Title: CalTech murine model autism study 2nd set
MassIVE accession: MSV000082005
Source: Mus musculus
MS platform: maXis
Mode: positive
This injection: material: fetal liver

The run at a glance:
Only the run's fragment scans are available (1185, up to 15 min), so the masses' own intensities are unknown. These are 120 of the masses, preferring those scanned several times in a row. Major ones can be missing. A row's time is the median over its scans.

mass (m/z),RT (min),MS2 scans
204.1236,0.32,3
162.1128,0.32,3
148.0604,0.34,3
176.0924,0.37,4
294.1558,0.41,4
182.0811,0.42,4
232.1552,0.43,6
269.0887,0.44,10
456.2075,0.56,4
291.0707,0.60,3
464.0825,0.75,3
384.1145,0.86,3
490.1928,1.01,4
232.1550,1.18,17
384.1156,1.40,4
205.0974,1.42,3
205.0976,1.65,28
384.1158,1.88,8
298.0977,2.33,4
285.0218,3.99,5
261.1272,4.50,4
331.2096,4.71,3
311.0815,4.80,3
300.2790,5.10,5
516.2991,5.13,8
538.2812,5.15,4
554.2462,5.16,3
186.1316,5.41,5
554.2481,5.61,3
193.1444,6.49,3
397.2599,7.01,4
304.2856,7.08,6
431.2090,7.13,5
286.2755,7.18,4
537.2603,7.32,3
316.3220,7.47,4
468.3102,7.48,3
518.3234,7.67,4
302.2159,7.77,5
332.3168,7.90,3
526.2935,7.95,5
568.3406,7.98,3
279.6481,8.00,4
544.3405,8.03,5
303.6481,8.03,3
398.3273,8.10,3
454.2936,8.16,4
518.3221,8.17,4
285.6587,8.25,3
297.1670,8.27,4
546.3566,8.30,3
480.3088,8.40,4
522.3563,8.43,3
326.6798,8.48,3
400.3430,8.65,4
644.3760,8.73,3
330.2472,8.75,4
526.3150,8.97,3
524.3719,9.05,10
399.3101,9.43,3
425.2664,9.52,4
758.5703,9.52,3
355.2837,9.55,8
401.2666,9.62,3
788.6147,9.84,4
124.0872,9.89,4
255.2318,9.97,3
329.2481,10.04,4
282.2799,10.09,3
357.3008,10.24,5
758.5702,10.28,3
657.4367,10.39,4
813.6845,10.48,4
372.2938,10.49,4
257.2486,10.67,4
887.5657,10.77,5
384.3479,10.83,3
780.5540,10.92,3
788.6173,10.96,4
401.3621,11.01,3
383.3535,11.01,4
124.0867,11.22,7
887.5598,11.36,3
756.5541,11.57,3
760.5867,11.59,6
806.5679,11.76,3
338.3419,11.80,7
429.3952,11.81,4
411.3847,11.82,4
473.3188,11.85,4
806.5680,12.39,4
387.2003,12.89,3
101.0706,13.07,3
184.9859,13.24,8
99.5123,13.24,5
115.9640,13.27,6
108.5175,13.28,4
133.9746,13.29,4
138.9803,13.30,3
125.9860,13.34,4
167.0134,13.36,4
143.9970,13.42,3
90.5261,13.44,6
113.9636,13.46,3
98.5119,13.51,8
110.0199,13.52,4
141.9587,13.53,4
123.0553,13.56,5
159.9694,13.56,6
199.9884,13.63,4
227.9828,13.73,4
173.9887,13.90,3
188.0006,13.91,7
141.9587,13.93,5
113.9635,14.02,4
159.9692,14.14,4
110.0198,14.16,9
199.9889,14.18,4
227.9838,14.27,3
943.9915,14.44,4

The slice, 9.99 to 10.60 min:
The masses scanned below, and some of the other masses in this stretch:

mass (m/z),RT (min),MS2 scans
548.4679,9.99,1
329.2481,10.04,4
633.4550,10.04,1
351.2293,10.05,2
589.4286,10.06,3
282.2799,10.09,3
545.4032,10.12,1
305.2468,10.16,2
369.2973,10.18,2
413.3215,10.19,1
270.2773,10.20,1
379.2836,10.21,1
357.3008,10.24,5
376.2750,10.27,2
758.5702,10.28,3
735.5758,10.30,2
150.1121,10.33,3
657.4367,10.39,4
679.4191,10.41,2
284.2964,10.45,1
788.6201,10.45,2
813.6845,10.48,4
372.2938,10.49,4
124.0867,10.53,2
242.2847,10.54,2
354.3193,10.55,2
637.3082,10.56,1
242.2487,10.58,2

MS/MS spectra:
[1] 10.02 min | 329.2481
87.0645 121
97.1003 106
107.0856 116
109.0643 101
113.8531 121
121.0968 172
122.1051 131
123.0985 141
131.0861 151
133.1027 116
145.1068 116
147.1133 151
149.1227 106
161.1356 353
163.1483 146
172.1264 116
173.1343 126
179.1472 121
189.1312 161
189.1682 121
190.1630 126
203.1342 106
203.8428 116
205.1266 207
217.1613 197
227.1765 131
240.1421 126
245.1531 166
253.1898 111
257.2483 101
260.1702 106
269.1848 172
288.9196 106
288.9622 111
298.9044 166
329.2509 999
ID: Tentative composition C22H33O2+. Much of the strong signal is not assigned to this ion.

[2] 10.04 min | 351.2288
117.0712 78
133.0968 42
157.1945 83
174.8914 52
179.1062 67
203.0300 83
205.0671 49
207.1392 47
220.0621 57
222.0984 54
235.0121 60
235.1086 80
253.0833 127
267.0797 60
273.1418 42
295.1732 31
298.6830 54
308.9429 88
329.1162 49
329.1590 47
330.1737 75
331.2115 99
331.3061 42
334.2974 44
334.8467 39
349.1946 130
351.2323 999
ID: Composition C22H32NaO2+; not identified further. Another ion of the same compound would help confirm this.

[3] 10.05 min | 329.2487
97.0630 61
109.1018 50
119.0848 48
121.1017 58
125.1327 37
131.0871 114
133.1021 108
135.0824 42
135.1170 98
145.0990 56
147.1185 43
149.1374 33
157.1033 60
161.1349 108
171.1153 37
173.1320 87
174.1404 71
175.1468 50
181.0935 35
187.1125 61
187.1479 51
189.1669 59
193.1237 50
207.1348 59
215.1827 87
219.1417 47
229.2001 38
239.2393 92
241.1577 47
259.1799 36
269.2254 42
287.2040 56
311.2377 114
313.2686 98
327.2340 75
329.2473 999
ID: Composition C22H33O2+; not identified further.

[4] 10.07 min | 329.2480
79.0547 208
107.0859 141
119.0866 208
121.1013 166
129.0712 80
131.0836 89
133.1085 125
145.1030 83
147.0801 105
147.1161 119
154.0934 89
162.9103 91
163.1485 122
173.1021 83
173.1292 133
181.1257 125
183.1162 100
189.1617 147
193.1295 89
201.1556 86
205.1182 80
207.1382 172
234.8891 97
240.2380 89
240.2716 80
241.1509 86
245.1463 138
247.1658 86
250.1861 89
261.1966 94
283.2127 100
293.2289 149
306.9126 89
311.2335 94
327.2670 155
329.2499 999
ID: Composition C22H33O2+; not identified further.

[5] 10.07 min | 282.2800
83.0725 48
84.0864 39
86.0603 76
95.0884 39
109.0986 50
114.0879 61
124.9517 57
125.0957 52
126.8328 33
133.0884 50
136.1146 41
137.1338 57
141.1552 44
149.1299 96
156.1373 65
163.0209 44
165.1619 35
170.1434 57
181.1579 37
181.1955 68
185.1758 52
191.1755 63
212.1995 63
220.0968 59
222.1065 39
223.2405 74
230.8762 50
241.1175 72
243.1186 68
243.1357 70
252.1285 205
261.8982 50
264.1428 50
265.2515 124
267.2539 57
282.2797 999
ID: Tentative composition C18H36NO+.

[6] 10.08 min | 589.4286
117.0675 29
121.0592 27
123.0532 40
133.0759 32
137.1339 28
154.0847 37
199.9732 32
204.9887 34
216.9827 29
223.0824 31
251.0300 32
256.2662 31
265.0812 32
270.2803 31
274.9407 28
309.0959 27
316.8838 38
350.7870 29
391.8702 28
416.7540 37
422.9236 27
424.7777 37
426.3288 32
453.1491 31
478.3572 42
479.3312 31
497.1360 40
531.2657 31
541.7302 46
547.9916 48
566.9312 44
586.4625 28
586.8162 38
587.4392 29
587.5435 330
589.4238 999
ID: Low-mass fragments fit 137.1339 C10H17+, 133.0759 C8H9N2+. No formula scored well. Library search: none.

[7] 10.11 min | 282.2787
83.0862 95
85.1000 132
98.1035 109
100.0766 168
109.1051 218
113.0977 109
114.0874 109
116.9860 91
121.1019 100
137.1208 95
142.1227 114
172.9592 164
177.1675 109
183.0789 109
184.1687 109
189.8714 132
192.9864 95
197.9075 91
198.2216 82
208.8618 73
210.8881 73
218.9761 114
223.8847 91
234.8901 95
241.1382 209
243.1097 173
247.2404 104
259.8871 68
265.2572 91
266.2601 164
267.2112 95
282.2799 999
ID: Tentative composition C18H36NO+.

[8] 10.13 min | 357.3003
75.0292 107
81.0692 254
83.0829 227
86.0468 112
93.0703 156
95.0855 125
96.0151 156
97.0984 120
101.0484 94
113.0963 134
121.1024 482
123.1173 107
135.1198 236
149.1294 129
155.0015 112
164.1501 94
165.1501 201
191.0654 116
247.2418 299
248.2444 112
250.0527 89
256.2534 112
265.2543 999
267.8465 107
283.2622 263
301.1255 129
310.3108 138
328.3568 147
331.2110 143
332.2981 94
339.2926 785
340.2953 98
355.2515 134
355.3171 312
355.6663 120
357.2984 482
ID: Composition C21H41O4+; not identified further.
Peaks:
- 81.0692 C6H9+
- 93.0703 C7H9+
- 95.0855 C7H11+
- 113.0963 C7H13O+
- 121.1024 C9H13+
- 123.1173 C9H15+
- 247.2418 C18H31+
- 265.2543 C18H33O+ (C3H8O3 lost)
- 283.2622 C18H35O2+ (C3H6O2 lost)
- 339.2926 C21H39O3+ (H2O lost)
- 357.2984 precursor

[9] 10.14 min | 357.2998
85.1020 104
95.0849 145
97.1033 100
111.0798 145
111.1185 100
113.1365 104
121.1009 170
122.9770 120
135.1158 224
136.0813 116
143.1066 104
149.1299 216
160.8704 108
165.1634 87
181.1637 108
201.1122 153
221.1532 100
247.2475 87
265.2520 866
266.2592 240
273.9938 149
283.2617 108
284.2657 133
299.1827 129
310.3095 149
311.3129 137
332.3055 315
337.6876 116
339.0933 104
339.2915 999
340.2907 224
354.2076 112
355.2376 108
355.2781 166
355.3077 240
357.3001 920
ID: Composition C21H41O4+; not identified further.

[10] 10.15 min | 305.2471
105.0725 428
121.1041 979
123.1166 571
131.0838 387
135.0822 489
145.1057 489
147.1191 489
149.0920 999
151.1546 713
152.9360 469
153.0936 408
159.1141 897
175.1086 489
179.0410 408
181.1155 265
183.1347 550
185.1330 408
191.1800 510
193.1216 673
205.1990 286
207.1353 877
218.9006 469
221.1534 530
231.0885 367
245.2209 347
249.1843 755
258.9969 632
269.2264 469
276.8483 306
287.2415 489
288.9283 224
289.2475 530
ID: Precursor loses 2 H2O to 269.2264, C4H8 to 249.1843. Low-mass fragments fit 123.1166 C9H15+. No formula scored well. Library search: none.

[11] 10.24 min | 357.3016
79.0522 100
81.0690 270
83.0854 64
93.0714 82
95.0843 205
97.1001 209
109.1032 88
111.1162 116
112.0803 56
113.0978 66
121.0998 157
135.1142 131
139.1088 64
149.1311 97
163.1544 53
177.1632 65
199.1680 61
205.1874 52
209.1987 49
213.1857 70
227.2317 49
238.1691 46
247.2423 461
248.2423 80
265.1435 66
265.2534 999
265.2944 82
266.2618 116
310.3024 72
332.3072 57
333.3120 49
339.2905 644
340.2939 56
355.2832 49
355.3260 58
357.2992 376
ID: Composition C21H41O4+; not identified further. This scan alone may not settle the call.
Peaks:
- 81.0690 C6H9+
- 83.0854 C6H11+
- 111.1162 C8H15+
- 177.1632 C13H21+
- 213.1857 C13H25O2+ (C8H16O2 lost)
- 247.2423 C18H31+
- 265.2534 C18H33O+ (C3H8O3 lost)
- 339.2905 C21H39O3+ (H2O lost)
- 357.2992 precursor

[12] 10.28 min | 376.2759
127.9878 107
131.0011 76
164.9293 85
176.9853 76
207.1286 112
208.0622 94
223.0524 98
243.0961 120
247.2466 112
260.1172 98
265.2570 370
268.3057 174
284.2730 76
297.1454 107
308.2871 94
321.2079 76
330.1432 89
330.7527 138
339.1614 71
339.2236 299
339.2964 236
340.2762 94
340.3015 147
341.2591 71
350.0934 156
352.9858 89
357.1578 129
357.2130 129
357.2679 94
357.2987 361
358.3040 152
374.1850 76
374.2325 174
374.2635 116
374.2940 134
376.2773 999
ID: Precursor loses HCl to 340.3015. No formula scored well. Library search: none.

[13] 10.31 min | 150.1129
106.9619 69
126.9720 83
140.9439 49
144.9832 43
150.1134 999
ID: Composition C6H16NO3+; not identified further.

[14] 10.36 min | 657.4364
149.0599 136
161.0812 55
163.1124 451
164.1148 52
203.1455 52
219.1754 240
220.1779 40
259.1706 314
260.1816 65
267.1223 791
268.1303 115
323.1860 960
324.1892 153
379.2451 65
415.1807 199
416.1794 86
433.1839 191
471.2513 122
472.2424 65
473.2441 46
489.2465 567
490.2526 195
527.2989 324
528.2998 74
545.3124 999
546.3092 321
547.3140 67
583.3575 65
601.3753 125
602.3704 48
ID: [M+H]+ of C39H60O8; a weak lead is CC(C)(C)c1cc(CCC(=O)OCC(CO)(CO)COC(=O)CCc2cc(C(C)(C)C)c(O)c(C(C)(C)C)c2)cc(C(C)(C)C)c1O or something close to it.
Peaks:
- 149.0599 C9H9O2+
- 161.0812 C7H13O4+
- 163.1124 C11H15O+
- 219.1754 C15H23O+
- 259.1706 C17H23O2+
- 267.1223 C14H19O5+
- 268.1303 C14H20O5+•
- 323.1860 C18H27O5+
- 433.1839 C23H29O8+
- 489.2465 C27H37O8+ (C12H24 lost)
- 527.2989 C31H43O7+ (C8H18O lost)
- 545.3124 C31H45O8+ (C8H16 lost)
- 601.3753 C35H53O8+ (C4H8 lost)
Structure candidates for C39H60O8 [M+H]+, most likely first:
- CC(C)(C)c1cc(CCC(=O)OCC(CO)(CO)COC(=O)CCc2cc(C(C)(C)C)c(O)c(C(C)(C)C)c2)cc(C(C)(C)C)c1O (35%)
- CC(C)(C)c1cc(CCC(=O)OCC(C)(COC(=O)CCc2cc(C(C)(C)C)c(O)c(C(C)(C)C)c2)C(O)O)cc(C(C)(C)C)c1O (4%)
- other (61%)

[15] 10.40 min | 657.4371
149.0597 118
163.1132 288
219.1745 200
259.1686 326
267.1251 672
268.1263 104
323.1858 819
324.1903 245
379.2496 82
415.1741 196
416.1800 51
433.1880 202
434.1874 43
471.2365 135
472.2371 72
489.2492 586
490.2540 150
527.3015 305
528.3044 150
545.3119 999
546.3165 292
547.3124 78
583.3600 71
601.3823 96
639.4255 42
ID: [M+H]+ of C39H60O8; a weak lead is CC(C)(C)c1cc(CCC(=O)OCC(CO)(CO)COC(=O)CCc2cc(C(C)(C)C)c(O)c(C(C)(C)C)c2)cc(C(C)(C)C)c1O or something close to it.
Peaks:
- 149.0597 C9H9O2+
- 163.1132 C11H15O+
- 219.1745 C15H23O+
- 259.1686 C17H23O2+
- 267.1251 C14H19O5+
- 323.1858 C18H27O5+
- 379.2496 C22H35O5+
- 415.1741 C23H27O7+
- 433.1880 C23H29O8+
- 471.2365 C27H35O7+ (C12H26O lost)
- 489.2492 C27H37O8+ (C12H24 lost)
- 527.3015 C31H43O7+ (C8H18O lost)
- 545.3119 C31H45O8+ (C8H16 lost)
- 583.3600 C35H51O7+ (C4H10O lost)
- 639.4255 C39H59O7+ (H2O lost)
Structure candidates for C39H60O8 [M+H]+, most likely first:
- CC(C)(C)c1cc(CCC(=O)OCC(CO)(CO)COC(=O)CCc2cc(C(C)(C)C)c(O)c(C(C)(C)C)c2)cc(C(C)(C)C)c1O (36%)
- CC(C)(C)c1cc(CCC(=O)OCC(C)(COC(=O)CCc2cc(C(C)(C)C)c(O)c(C(C)(C)C)c2)C(O)O)cc(C(C)(C)C)c1O (4%)
- other (60%)

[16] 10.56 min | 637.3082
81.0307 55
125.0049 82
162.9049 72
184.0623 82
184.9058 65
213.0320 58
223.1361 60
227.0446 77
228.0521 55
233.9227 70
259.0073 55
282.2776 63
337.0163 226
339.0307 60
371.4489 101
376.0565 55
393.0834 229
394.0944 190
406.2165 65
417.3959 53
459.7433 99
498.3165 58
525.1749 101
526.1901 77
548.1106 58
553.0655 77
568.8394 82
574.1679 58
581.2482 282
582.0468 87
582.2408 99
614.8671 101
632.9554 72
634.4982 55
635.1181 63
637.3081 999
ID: Precursor loses C4H8 to 581.2482. No formula scored well. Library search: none.

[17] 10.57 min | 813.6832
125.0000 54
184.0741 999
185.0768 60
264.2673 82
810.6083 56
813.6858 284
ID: Fragments are those of a sphingomyelin. Mass fits SM 42:2;O2, C47H93N2O6P, as [M+H]+. Only the total of carbons and double bonds is known.
Peaks:
- 125.0000 C2H6O4P+
- 184.0741 C5H15NO4P+
- 264.2673 C18H34N+
- 813.6858 precursor

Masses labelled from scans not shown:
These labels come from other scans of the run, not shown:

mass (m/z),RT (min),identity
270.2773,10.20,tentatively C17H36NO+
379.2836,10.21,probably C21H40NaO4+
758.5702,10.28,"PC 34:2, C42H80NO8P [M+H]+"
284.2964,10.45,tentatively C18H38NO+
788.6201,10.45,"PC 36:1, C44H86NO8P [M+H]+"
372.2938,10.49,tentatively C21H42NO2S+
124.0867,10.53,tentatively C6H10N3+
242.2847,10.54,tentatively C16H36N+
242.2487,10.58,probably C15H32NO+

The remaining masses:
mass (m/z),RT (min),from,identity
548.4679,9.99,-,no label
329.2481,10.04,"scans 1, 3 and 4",tentatively C22H33O2+ (the spectrum may be mixed)
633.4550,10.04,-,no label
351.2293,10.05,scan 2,probably C22H32NaO2+
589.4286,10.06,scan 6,no label
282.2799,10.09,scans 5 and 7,tentatively C18H36NO+
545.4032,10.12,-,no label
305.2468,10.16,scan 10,no label
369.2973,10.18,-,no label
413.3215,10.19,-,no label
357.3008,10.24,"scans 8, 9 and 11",C21H41O4+
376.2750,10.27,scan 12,no label
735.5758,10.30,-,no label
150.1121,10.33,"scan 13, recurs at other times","probably C6H16NO3+ (perhaps background, or a peak's tail)"
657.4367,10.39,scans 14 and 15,"tentatively CC(C)(C)c1cc(CCC(=O)OCC(CO)(CO)COC(=O)CCc2cc(C(C)(C)C)c(O)c(C(C)(C)C)c2)cc(C(C)(C)C)c1O or an isomer, C39H60O8 [M+H]+, usually a lab contaminant"
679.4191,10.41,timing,"probably [M+Na]+ of the molecule that gives 657.4367 (C39H60O8), usually a lab contaminant"
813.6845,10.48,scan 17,"SM 42:2;O2, C47H93N2O6P [M+H]+"
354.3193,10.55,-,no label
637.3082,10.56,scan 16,no label

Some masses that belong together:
- At 10.39 min, 2 masses probably come from one molecule, tentatively CC(C)(C)c1cc(CCC(=O)OCC(CO)(CO)COC(=O)CCc2cc(C(C)(C)C)c(O)c(C(C)(C)C)c2)cc(C(C)(C)C)c1O or an isomer (C39H60O8), usually a lab contaminant: 657.4367 [M+H]+ and 679.4191 [M+Na]+.